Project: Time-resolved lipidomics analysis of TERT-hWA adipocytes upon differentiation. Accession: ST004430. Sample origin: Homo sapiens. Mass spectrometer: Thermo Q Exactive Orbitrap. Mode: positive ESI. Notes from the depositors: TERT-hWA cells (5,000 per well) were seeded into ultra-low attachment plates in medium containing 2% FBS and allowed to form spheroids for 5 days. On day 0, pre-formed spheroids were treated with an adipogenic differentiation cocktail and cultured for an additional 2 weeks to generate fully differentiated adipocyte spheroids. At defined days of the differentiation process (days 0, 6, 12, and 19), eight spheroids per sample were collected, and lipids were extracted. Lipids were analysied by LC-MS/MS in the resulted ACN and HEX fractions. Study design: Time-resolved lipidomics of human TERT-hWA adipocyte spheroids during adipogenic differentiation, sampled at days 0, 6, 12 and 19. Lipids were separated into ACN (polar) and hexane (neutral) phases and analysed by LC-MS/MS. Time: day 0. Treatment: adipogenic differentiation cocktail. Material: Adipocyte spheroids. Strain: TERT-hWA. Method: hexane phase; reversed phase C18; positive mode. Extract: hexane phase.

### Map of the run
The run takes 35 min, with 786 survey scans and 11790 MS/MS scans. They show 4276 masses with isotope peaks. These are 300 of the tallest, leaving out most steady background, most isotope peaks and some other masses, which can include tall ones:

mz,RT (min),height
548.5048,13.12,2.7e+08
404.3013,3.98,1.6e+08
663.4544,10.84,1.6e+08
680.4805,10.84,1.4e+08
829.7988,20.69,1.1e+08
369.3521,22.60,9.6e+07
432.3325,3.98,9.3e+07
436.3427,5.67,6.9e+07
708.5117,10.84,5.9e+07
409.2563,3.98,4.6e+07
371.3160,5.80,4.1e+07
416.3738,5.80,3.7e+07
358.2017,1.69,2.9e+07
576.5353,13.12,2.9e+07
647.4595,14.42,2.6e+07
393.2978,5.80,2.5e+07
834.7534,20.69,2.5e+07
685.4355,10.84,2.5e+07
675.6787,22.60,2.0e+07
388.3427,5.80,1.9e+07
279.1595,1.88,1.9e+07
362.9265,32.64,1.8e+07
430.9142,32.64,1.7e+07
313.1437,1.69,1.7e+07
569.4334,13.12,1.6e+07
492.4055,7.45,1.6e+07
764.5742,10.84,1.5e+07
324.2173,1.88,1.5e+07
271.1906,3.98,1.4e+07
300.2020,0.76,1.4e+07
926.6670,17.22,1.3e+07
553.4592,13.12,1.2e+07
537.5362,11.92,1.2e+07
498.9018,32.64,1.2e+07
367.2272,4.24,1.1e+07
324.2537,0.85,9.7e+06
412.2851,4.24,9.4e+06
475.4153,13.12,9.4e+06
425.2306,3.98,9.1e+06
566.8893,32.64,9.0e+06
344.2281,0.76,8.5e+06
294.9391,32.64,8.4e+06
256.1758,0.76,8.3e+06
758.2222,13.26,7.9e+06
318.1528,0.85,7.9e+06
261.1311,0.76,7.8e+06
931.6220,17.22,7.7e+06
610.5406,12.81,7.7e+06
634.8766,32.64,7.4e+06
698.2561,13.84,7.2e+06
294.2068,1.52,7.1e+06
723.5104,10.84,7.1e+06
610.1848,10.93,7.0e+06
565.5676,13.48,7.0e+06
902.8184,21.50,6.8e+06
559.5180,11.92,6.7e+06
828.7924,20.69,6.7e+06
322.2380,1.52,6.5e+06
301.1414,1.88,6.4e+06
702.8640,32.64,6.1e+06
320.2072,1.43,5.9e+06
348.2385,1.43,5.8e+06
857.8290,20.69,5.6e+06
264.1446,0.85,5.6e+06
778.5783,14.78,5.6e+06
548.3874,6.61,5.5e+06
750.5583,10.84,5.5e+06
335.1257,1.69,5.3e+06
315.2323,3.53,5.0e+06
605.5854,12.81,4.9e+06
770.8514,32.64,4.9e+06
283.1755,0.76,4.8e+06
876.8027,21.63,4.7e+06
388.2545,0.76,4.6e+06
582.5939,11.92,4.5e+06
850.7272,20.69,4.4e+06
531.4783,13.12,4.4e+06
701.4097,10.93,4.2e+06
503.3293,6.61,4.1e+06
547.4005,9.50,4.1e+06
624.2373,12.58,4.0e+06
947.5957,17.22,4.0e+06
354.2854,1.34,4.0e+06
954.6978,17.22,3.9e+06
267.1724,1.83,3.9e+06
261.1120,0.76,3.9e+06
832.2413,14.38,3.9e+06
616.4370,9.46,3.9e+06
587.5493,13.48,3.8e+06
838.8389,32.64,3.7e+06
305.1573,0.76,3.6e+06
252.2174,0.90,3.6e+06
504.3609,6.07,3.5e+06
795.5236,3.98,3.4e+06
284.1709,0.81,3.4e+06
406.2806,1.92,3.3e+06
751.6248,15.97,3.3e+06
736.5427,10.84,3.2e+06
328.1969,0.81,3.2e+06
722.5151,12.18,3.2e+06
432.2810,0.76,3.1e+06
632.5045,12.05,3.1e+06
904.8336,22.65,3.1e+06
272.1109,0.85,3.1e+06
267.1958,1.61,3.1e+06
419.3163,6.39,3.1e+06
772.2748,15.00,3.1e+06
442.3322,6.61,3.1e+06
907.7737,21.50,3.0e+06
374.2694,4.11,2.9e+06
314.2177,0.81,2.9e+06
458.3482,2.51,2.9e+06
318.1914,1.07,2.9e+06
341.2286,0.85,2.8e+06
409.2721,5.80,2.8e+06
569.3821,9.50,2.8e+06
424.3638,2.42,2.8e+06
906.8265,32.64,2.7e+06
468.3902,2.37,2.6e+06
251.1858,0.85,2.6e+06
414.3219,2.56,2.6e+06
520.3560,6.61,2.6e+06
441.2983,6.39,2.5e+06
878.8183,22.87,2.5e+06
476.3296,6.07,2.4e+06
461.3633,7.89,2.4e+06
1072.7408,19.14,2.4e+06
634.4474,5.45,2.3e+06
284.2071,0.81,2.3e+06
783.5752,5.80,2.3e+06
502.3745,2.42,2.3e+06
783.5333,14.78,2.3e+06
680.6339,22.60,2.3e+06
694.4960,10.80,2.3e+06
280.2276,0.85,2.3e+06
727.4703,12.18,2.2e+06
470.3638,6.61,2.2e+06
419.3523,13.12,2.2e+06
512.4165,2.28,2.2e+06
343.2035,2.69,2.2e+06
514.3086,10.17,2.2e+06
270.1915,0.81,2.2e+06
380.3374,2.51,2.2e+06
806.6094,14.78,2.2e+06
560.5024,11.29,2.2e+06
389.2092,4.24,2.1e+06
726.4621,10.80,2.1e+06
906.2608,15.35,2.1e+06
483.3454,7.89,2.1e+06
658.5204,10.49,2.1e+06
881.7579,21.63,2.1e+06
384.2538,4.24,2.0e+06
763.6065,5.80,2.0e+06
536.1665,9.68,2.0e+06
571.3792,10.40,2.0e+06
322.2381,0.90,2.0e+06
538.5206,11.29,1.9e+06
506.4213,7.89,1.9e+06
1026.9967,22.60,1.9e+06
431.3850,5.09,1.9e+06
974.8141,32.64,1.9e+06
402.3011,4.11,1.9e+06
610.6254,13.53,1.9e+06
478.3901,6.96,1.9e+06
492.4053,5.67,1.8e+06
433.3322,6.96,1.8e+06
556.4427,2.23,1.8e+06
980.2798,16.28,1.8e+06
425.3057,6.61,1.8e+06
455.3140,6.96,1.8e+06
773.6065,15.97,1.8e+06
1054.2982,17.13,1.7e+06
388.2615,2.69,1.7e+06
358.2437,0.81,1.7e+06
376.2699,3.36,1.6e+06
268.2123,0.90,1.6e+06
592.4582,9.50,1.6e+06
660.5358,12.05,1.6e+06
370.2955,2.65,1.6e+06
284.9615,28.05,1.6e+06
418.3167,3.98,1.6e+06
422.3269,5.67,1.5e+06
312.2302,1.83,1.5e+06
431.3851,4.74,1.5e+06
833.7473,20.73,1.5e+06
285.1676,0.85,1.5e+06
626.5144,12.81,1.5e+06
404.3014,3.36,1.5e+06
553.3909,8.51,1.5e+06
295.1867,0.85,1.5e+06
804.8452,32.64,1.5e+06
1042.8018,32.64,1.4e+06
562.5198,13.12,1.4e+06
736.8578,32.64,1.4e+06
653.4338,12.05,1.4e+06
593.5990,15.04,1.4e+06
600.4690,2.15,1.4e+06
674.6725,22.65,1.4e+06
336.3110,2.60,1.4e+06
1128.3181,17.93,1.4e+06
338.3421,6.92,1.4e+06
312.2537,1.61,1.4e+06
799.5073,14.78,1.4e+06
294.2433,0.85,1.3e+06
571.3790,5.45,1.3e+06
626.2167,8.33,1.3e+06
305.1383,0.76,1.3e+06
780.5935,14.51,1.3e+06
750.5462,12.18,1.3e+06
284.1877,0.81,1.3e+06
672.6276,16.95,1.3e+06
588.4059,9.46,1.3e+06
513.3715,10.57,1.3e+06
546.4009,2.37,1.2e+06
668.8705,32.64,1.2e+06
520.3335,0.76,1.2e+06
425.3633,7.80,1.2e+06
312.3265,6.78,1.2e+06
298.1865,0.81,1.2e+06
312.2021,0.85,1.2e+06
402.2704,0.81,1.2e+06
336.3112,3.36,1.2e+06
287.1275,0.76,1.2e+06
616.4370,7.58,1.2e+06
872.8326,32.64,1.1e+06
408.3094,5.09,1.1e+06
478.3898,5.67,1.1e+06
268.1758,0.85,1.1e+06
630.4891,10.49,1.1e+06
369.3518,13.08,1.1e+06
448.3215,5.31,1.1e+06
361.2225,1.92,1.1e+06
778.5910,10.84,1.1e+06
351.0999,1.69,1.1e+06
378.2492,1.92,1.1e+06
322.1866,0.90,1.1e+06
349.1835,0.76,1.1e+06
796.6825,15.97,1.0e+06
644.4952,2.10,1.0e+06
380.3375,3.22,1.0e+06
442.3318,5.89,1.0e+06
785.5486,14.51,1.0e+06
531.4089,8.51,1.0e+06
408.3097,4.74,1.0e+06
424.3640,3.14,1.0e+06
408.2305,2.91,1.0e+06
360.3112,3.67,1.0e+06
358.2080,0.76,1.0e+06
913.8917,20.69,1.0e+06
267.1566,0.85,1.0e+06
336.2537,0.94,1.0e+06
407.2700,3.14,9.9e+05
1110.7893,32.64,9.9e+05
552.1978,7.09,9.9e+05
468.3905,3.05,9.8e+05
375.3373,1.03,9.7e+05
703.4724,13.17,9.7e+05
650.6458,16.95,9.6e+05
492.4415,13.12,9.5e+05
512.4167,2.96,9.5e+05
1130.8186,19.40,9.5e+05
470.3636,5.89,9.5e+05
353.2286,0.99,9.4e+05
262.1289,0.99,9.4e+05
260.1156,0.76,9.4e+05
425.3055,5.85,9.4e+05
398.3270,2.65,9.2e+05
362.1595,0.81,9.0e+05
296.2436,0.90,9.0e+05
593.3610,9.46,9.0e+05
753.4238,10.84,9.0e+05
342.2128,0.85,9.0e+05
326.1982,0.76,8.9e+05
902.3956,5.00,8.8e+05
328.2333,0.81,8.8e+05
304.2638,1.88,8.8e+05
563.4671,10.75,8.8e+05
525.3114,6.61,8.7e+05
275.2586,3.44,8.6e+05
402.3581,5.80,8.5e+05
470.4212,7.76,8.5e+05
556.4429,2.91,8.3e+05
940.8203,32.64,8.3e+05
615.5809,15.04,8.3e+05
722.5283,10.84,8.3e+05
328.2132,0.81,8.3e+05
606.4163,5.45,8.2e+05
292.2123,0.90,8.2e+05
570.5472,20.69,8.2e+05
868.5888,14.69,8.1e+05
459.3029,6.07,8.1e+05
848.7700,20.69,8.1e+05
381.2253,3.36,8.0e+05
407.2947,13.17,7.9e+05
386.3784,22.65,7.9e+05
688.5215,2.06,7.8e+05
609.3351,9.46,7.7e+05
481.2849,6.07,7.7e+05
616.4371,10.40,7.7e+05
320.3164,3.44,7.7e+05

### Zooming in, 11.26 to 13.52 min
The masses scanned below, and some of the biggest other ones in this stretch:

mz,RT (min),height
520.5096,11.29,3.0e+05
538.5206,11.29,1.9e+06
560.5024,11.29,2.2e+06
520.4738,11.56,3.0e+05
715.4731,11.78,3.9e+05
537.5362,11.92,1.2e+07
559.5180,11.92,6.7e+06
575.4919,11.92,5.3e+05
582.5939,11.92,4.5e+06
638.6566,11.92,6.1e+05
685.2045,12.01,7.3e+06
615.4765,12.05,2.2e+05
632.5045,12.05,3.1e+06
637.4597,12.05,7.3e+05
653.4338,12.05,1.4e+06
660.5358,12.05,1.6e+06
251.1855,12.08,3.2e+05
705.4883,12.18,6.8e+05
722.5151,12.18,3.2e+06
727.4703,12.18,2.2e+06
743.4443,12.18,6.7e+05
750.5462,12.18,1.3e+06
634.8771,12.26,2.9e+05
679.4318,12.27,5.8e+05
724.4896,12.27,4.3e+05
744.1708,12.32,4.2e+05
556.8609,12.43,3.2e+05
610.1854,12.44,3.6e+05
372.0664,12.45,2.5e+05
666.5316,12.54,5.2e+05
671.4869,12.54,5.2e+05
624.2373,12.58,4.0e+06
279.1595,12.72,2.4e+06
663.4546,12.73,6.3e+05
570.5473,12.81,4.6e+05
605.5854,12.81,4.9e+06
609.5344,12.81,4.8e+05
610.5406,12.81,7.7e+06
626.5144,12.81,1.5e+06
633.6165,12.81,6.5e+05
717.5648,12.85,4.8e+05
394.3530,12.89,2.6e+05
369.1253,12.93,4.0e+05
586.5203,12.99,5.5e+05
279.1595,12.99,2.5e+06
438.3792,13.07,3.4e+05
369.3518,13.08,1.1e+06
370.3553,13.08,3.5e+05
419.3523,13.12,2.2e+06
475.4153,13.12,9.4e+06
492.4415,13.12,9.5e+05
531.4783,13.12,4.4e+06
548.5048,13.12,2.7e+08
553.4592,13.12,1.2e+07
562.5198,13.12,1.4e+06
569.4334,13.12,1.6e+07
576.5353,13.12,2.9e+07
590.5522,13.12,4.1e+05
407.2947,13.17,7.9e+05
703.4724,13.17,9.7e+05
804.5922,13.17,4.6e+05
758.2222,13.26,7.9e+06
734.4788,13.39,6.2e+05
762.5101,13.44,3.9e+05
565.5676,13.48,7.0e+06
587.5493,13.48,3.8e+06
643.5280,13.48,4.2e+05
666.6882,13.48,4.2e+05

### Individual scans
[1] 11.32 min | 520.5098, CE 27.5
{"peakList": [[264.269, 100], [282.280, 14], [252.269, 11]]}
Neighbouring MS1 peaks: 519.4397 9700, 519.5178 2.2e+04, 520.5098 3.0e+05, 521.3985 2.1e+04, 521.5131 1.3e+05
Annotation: Fragments are those of a ceramide. Mass fits Cer 18:1;O2/16:0, C34H67NO3, as [M+H-H2O]+.
Peaks:
- 282.280 C18H36NO+
- 264.269 C18H34N+
- 252.269 C17H34N+

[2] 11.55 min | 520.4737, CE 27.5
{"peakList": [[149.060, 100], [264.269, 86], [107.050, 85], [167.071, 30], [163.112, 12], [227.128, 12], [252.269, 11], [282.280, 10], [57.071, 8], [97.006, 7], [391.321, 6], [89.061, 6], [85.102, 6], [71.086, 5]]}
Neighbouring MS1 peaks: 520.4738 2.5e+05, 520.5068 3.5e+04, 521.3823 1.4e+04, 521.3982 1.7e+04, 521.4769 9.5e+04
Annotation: [M+H]+ of Cer 18:1;O2/15:2, C33H61NO3 (rule-based lipid annotation).
Peaks:
- 391.321 C25H43O3+
- 282.280 C18H36NO+
- 264.269 C18H34N+
- 252.269 C17H34N+
- 167.071 C9H11O3+
- 163.112 C11H15O+
- 149.060 C9H9O2+
- 107.050 C7H7O+
- 85.102 C6H13+
- 71.086 C5H11+
- 57.071 C4H9+

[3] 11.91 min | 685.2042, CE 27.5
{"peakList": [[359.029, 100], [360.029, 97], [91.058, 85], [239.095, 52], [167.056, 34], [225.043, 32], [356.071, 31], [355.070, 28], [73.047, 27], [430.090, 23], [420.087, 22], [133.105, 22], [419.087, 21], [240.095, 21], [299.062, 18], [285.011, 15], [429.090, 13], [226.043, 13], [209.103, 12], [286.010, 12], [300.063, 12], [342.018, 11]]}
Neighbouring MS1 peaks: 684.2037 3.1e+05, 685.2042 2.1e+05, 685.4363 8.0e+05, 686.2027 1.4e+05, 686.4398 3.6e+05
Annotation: No formula scored well. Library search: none. The spectrum may be mixed.

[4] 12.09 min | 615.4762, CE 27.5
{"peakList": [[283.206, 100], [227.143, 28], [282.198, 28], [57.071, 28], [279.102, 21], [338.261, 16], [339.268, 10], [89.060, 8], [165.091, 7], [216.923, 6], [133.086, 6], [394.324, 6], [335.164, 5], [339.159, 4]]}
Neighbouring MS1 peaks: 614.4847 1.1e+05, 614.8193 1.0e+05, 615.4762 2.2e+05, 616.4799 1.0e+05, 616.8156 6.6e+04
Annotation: Small ions: 133.086 C6H13O3+, 89.060 C4H9O2+. No formula scored well. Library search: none.

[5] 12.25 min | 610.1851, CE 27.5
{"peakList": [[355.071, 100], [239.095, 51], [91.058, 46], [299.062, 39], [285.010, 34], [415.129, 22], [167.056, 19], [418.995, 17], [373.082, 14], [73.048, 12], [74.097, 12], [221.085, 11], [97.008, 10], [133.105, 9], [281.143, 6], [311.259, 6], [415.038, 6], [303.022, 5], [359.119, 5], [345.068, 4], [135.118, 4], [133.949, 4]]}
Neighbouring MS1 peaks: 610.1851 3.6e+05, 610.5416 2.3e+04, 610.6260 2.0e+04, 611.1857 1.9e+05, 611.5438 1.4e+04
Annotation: Likely siloxane background ion.

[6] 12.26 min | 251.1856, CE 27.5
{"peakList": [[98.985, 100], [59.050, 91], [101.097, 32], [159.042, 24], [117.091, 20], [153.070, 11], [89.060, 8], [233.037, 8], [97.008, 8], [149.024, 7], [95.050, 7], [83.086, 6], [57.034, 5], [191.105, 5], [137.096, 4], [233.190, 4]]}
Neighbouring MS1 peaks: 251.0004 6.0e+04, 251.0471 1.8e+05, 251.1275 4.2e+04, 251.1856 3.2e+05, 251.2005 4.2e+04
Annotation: C12H27O5+; most likely C12H26O5 as [M+H]+. No structure assigned. The spectrum may be mixed.
Peaks:
- 137.096 C9H13O+
- 117.091 C6H13O2+
- 101.097 C6H13O+
- 95.050 C6H7O+
- 89.060 C4H9O2+
- 83.086 C6H11+
- 59.050 C3H7O+
- 57.034 C3H5O+
Ranked candidates for C12H26O5 [M+H]+:
- Tetrapropylene glycol, CC(O)COC(C)COC(C)COC(C)CO, p=0.31
- 1-[2-[2-(2-hydroxypropoxy)propoxy]propoxy]propan-2-ol, CC(O)COCC(C)OCC(C)OCC(C)O, p=0.06
- 3-[3-[3-(3-hydroxypropoxy)propoxy]propoxy]propan-1-ol, OCCCOCCCOCCCOCCCO, p=0.05
- CC(O)COC(C)COCC(C)OCC(C)O, p=0.03
- not listed, p=0.55

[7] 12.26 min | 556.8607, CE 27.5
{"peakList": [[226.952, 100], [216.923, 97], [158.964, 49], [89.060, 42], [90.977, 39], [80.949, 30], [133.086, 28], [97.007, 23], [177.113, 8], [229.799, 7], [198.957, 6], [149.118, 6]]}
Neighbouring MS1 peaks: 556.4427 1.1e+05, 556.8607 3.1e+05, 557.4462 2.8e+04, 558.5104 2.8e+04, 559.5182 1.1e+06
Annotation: Likely inorganic or metal-containing ion.

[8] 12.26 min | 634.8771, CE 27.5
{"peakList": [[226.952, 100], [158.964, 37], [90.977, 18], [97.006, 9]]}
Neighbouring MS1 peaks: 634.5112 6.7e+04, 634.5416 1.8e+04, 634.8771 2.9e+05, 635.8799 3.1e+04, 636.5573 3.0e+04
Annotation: Likely salt cluster ion.

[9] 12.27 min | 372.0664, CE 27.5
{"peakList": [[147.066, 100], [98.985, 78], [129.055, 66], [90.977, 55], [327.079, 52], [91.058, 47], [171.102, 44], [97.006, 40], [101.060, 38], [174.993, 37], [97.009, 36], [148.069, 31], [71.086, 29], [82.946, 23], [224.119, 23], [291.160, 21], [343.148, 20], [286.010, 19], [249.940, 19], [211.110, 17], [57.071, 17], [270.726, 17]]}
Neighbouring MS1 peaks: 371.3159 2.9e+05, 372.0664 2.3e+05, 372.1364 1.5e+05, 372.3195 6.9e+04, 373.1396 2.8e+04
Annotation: Small ions: 171.102 C9H15O3+, 147.066 C6H11O4+, 129.055 C6H9O3+, 101.060 C5H9O2+. Ranked ion formulas (unconfirmed): C15H19NO6PS+ 0.10. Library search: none. The spectrum may be mixed.

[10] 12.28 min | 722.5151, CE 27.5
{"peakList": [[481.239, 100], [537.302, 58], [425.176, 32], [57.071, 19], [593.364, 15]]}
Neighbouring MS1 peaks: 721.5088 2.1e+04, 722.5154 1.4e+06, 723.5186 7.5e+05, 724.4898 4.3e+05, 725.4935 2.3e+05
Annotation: Ranked ion formulas (unconfirmed): C48H68NO4+ 0.74. Assuming C48H68NO4+: assigned ions: 593.364 C40H49O4+, 537.302 C36H41O4+, 481.239 C32H33O4+, 425.176 C28H25O4+, 57.071 C4H9+. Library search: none.

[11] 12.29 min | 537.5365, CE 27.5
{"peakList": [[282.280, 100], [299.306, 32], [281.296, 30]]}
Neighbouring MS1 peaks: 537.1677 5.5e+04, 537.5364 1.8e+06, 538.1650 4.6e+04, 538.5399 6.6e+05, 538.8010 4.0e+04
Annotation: [M+H]+ of C34H68N2O2; probably N-[2-(hexadecanoylamino)ethyl]hexadecanamide, CCCCCCCCCCCCCCCC(=O)NCCNC(=O)CCCCCCCCCCCCCCC or a near isomer.
Peaks:
- 299.306 C18H39N2O+
- 282.280 C18H36NO+
- 281.296 C18H37N2+

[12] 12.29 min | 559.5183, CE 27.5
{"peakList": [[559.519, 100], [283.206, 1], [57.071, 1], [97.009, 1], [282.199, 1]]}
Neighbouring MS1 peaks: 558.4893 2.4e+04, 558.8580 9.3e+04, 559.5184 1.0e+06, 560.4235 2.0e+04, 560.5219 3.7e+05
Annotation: Appears at about the same time as scan 11, and the two masses fit one molecule, C34H68N2O2, as [M+H]+ there and [M+Na]+ here. So this ion is probably C34H68N2NaO2+.

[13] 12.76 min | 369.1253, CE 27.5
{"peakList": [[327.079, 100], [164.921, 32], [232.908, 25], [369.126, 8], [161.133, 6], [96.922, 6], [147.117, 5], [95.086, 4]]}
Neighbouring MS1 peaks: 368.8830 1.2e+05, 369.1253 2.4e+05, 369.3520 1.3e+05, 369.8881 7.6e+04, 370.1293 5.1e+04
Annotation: C21H22O4P+; most likely C21H21O4P as [M+H]+. No structure assigned.
Peaks:
- 369.126 precursor
- 327.079 C18H16O4P+
- 161.133 C12H17+
- 147.117 C11H15+
- 95.086 C7H11+
Ranked candidates for C21H21O4P [M+H]+:
- 2-Isopropylphenyl diphenyl phosphate, CC(C)c1ccccc1OP(=O)(Oc1ccccc1)Oc1ccccc1, p=0.24
- diphenyl (4-propan-2-ylphenyl) phosphate, CC(C)c1ccc(OP(=O)(Oc2ccccc2)Oc2ccccc2)cc1, p=0.07
- not listed, p=0.69

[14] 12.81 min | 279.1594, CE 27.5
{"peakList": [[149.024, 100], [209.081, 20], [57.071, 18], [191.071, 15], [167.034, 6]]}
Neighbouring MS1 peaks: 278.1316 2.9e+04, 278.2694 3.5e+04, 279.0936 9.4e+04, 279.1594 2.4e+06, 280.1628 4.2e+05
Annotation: C16H23O4+; most likely C16H22O4 as [M+H]+. No structure assigned.
Peaks:
- 209.081 C11H13O4+
- 191.071 C11H11O3+
- 167.034 C8H7O4+
- 149.024 C8H5O3+
- 57.071 C4H9+
Ranked candidates for C16H22O4 [M+H]+:
- 2-O-pentan-2-yl 1-O-propyl benzene-1,2-dicarboxylate, CCCOC(=O)c1ccccc1C(=O)OC(C)CCC, p=0.06
- Dibutyl phthalate, CCCCOC(=O)c1ccccc1C(=O)OCCCC, p=0.04
- Diisobutyl phthalate, CC(C)COC(=O)c1ccccc1C(=O)OCC(C)C, p=0.03
- not listed, p=0.87

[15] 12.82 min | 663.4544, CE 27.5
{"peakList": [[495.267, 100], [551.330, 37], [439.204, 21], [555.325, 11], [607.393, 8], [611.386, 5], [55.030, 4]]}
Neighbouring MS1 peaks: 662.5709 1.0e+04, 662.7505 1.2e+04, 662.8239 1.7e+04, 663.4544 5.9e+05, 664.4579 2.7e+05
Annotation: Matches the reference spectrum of Tris(2,4-di-tert-butylphenyl)phosphate. Formula C42H63O4P, ion [M+H]+, structure CC(C)(C)c1ccc(OP(=O)(Oc2ccc(C(C)(C)C)cc2C(C)(C)C)Oc2ccc(C(C)(C)C)cc2C(C)(C)C)c(C(C)(C)C)c1.
Peaks:
- 607.393 C38H56O4P+
- 551.330 C34H48O4P+
- 495.267 C30H40O4P+
- 439.204 C26H32O4P+

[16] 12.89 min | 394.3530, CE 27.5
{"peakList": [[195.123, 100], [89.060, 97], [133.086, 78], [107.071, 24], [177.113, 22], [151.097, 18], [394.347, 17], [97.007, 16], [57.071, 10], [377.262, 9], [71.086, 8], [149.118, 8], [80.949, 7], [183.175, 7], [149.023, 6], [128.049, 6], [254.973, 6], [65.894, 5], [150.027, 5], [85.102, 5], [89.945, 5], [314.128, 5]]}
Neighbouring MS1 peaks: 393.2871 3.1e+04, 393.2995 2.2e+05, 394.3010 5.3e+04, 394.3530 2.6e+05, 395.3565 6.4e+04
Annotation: C21H48NO5+; most likely C21H44O5 as [M+NH4]+. No structure assigned. Class: Organooxygen compounds.
Peaks:
- 195.123 C8H19O5+
- 183.175 C12H23O+
- 151.097 C6H15O4+
- 149.118 C7H17O3+
- 107.071 C4H11O3+
- 85.102 C6H13+
- 71.086 C5H11+
- 57.071 C4H9+
Ranked candidates for C21H44O5 [M+NH4]+:
- 2-[2-[2-(2-tridecoxyethoxy)ethoxy]ethoxy]ethanol, CCCCCCCCCCCCCOCCOCCOCCOCCO, p=0.13
- 2-[2-[2-(2-tridecan-7-yloxyethoxy)ethoxy]ethoxy]ethanol, CCCCCCC(CCCCCC)OCCOCCOCCOCCO, p=0.06
- CCCCCCCCCCCC(C)OCCOCCOCCOCCO (in silico), p=0.04
- not listed, p=0.77

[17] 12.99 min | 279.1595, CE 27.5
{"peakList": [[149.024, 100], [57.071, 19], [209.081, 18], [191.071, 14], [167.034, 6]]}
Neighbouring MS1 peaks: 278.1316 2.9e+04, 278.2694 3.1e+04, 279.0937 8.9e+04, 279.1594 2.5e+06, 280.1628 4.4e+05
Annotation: C16H23O4+; most likely C16H22O4 as [M+H]+. No structure assigned.
Peaks:
- 209.081 C11H13O4+
- 191.071 C11H11O3+
- 167.034 C8H7O4+
- 149.024 C8H5O3+
- 57.071 C4H9+
Ranked candidates for C16H22O4 [M+H]+:
- 2-O-pentan-2-yl 1-O-propyl benzene-1,2-dicarboxylate, CCCOC(=O)c1ccccc1C(=O)OC(C)CCC, p=0.06
- Dibutyl phthalate, CCCCOC(=O)c1ccccc1C(=O)OCCCC, p=0.04
- Diisobutyl phthalate, CC(C)COC(=O)c1ccccc1C(=O)OCC(C)C, p=0.03
- not listed, p=0.87

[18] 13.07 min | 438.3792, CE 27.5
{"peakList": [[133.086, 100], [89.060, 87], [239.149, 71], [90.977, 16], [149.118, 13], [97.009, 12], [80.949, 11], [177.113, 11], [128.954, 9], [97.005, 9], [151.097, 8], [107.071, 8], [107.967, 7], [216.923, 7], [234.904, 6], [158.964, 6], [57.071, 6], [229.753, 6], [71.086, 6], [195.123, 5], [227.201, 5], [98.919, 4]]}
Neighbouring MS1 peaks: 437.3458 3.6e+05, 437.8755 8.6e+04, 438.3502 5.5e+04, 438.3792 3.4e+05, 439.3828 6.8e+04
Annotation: C23H52NO6+; most likely C23H48O6 as [M+NH4]+. No structure assigned.
Peaks:
- 239.149 C10H23O6+
- 227.201 C14H27O2+
- 195.123 C8H19O5+
- 151.097 C6H15O4+
- 149.118 C7H17O3+
- 107.071 C4H11O3+
- 71.086 C5H11+
- 57.071 C4H9+

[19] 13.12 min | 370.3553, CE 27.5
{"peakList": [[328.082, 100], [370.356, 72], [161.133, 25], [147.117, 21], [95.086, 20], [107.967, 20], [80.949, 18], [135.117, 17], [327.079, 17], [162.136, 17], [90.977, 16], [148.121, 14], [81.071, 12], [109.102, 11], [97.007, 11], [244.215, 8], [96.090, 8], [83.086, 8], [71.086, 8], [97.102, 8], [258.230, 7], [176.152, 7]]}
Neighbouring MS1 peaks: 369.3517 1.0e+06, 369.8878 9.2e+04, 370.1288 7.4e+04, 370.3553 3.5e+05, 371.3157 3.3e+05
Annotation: The ion is C27H45+. The selected precursor is its M+1 isotope peak.

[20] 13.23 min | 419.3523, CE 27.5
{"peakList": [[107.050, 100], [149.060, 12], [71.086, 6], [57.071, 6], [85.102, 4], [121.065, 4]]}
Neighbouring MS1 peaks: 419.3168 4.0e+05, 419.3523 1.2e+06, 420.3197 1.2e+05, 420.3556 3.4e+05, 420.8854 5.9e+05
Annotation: The ion is C27H47O3+.
Peaks:
- 149.060 C9H9O2+
- 121.065 C8H9O+
- 107.050 C7H7O+
- 85.102 C6H13+
- 71.086 C5H11+
- 57.071 C4H9+

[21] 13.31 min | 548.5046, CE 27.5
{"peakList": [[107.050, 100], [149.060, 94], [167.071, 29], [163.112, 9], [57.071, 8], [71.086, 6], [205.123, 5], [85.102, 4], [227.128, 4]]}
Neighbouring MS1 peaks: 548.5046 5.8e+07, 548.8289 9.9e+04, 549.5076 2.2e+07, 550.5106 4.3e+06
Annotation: The ion is C35H66NO3+.
Peaks:
- 205.123 C13H17O2+
- 167.071 C9H11O3+
- 163.112 C11H15O+
- 149.060 C9H9O2+
- 107.050 C7H7O+
- 85.102 C6H13+
- 71.086 C5H11+
- 57.071 C4H9+

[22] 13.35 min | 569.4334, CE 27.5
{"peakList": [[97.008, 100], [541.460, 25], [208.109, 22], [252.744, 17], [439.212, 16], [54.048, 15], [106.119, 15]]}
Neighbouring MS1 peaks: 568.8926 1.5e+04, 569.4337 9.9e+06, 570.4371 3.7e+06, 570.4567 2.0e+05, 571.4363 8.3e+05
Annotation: Comes out with scan 21, and the two masses fit one molecule, C35H62O3, as [M+NH4]+ there and [M+K]+ here. So this ion is probably C35H62KO3+.

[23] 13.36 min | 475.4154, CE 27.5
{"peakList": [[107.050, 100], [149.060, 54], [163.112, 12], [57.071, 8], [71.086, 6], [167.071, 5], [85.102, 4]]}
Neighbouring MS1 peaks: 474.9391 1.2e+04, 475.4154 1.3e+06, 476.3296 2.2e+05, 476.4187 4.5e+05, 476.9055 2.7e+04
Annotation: [M+H]+ of C31H54O3; probably octadecyl 3-(3-tert-butyl-4-hydroxyphenyl)propanoate, CCCCCCCCCCCCCCCCCCOC(=O)CCc1ccc(O)c(C(C)(C)C)c1 or a near isomer.
Peaks:
- 167.071 C9H11O3+
- 163.112 C11H15O+
- 149.060 C9H9O2+
- 107.050 C7H7O+
- 85.102 C6H13+
- 71.086 C5H11+
- 57.071 C4H9+

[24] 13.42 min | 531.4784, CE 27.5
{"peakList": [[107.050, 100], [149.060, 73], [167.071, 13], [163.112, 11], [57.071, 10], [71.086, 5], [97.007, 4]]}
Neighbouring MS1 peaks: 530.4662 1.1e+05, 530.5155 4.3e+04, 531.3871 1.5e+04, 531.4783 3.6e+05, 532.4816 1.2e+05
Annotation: Comes out with scan 21, and together they fit one molecule, C35H62O3, as [M+NH4]+ there and [M+H]+ here. [M+H]+ of C35H62O3; probably Irganox 1076, CCCCCCCCCCCCCCCCCCOC(=O)CCc1cc(C(C)(C)C)c(O)c(C(C)(C)C)c1 or a near isomer.
Peaks:
- 167.071 C9H11O3+
- 163.112 C11H15O+
- 149.060 C9H9O2+
- 107.050 C7H7O+
- 71.086 C5H11+
- 57.071 C4H9+

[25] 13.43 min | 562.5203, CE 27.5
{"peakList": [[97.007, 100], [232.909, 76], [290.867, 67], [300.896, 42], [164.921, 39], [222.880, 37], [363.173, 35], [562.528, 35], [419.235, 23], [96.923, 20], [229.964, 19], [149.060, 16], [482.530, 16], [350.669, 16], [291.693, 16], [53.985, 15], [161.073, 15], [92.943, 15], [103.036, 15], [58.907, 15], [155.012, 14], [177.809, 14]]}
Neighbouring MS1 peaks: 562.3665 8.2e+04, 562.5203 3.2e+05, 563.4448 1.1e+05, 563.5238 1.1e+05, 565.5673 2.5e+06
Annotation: Likely inorganic or metal-containing ion.

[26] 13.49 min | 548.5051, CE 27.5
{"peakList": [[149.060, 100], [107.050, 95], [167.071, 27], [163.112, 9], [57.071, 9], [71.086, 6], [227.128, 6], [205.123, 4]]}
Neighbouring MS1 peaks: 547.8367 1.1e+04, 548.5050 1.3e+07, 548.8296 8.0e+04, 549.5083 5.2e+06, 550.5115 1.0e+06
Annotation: Appears at about the same time as scan 24, and the two masses fit one molecule, C35H62O3, as [M+H]+ there and [M+NH4]+ here. [M+NH4]+ of C35H62O3; probably Irganox 1076, CCCCCCCCCCCCCCCCCCOC(=O)CCc1cc(C(C)(C)C)c(O)c(C(C)(C)C)c1 or a near isomer.
Peaks:
- 205.123 C13H17O2+
- 167.071 C9H11O3+
- 163.112 C11H15O+
- 149.060 C9H9O2+
- 107.050 C7H7O+
- 71.086 C5H11+
- 57.071 C4H9+

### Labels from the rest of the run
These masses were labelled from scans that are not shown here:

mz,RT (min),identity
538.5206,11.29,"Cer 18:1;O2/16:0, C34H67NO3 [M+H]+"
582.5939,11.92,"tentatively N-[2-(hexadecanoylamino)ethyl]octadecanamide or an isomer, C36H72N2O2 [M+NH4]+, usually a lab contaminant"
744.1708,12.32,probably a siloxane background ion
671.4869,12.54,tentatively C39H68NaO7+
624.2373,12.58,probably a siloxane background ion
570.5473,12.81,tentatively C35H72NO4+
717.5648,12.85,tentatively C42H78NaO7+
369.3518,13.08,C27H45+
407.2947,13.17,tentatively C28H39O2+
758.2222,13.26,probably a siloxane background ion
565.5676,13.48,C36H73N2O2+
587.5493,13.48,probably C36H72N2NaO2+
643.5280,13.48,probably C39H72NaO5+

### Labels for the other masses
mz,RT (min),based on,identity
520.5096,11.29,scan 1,"Cer 18:1;O2/16:0, C34H67NO3 [M+H-H2O]+"
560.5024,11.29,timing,probably [M+Na]+ of the molecule that gives 538.5206 (Cer 18:1;O2/16:0)
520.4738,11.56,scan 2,"Cer 18:1;O2/15:2, C33H61NO3 [M+H]+"
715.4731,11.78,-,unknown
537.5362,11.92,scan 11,"likely N-[2-(hexadecanoylamino)ethyl]hexadecanamide or an isomer, C34H68N2O2 [M+H]+, usually a lab contaminant"
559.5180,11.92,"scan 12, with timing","probably [M+Na]+ of the molecule that gives 537.5362 (likely N-[2-(hexadecanoylamino)ethyl]hexadecanamide or an isomer), usually a lab contaminant"
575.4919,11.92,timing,"probably [M+K]+ of the molecule that gives 537.5362 (likely N-[2-(hexadecanoylamino)ethyl]hexadecanamide or an isomer), usually a lab contaminant"
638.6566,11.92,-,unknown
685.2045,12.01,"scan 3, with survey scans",probably an isotope peak of 684.2036
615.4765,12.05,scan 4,unknown
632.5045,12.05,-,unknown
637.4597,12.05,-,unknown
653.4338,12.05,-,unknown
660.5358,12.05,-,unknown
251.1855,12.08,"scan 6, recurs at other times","probably C12H26O5 [M+H]+ (the spectrum may be mixed) (perhaps background, or a peak's tail)"
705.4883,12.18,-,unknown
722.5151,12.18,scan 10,unknown
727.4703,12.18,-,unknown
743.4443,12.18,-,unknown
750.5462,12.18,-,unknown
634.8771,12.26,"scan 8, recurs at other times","probably a salt cluster ion (perhaps background, or a peak's tail)"
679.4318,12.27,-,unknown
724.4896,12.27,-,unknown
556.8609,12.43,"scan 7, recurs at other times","probably an inorganic or metal-containing ion (perhaps background, or a peak's tail)"
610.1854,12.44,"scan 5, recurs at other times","probably a siloxane background ion (perhaps background, or a peak's tail)"
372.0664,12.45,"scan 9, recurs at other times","unknown (perhaps background, or a peak's tail)"
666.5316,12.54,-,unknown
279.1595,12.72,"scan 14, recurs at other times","probably C16H22O4 [M+H]+ (perhaps background, or a peak's tail)"
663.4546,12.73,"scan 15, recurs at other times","putatively Tris(2,4-di-tert-butylphenyl)phosphate, C42H63O4P [M+H]+, usually a lab contaminant (perhaps background, or a peak's tail)"
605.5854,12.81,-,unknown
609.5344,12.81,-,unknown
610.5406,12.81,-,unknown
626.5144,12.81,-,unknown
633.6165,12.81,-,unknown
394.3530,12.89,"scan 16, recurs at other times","probably C21H44O5 [M+NH4]+ (perhaps background, or a peak's tail)"
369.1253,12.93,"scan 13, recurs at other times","probably C21H21O4P [M+H]+ (perhaps background, or a peak's tail)"
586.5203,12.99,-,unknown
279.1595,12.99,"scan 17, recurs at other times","probably C16H22O4 [M+H]+ (perhaps background, or a peak's tail)"
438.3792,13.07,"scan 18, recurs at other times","probably C23H48O6 [M+NH4]+ (perhaps background, or a peak's tail)"
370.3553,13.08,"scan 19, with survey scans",probably an isotope peak of 369.3518
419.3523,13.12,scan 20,C27H47O3+
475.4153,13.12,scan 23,"likely octadecyl 3-(3-tert-butyl-4-hydroxyphenyl)propanoate or an isomer, C31H54O3 [M+H]+, usually a lab contaminant"
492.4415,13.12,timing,"probably [M+NH4]+ of the molecule that gives 475.4153 (C31H54O3), usually a lab contaminant"
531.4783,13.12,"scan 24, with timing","probably [M+H]+ of the molecule that gives 548.5048 (likely Irganox 1076 or an isomer), usually a lab contaminant"
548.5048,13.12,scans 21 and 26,"likely Irganox 1076 or an isomer, C35H62O3 [M+NH4]+, usually a lab contaminant"
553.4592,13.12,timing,"probably [M+Na]+ of the molecule that gives 548.5048 (likely Irganox 1076 or an isomer), usually a lab contaminant"
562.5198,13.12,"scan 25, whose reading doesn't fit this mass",unknown
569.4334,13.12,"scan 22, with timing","probably [M+K]+ of the molecule that gives 548.5048 (likely Irganox 1076 or an isomer), usually a lab contaminant"
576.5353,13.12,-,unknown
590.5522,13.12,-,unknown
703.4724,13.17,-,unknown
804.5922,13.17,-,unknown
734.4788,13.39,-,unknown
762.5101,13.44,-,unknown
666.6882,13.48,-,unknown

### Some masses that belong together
- At 11.29 min, 2 masses probably come from one molecule, Cer 18:1;O2/16:0 (C34H67NO3): 538.5206 [M+H]+ and 560.5024 [M+Na]+.
- At 11.92 min, 3 masses probably come from one molecule, likely N-[2-(hexadecanoylamino)ethyl]hexadecanamide or an isomer (C34H68N2O2), usually a lab contaminant: 537.5362 [M+H]+, 559.5180 [M+Na]+ and 575.4919 [M+K]+.
- At 13.12 min, 4 masses probably come from one molecule, likely Irganox 1076 or an isomer (C35H62O3), usually a lab contaminant: 548.5048 [M+NH4]+, 531.4783 [M+H]+, 553.4592 [M+Na]+ and 569.4334 [M+K]+.
- At 13.12 min, 2 masses probably come from one molecule, likely octadecyl 3-(3-tert-butyl-4-hydroxyphenyl)propanoate or an isomer (C31H54O3), usually a lab contaminant: 475.4153 [M+H]+ and 492.4415 [M+NH4]+.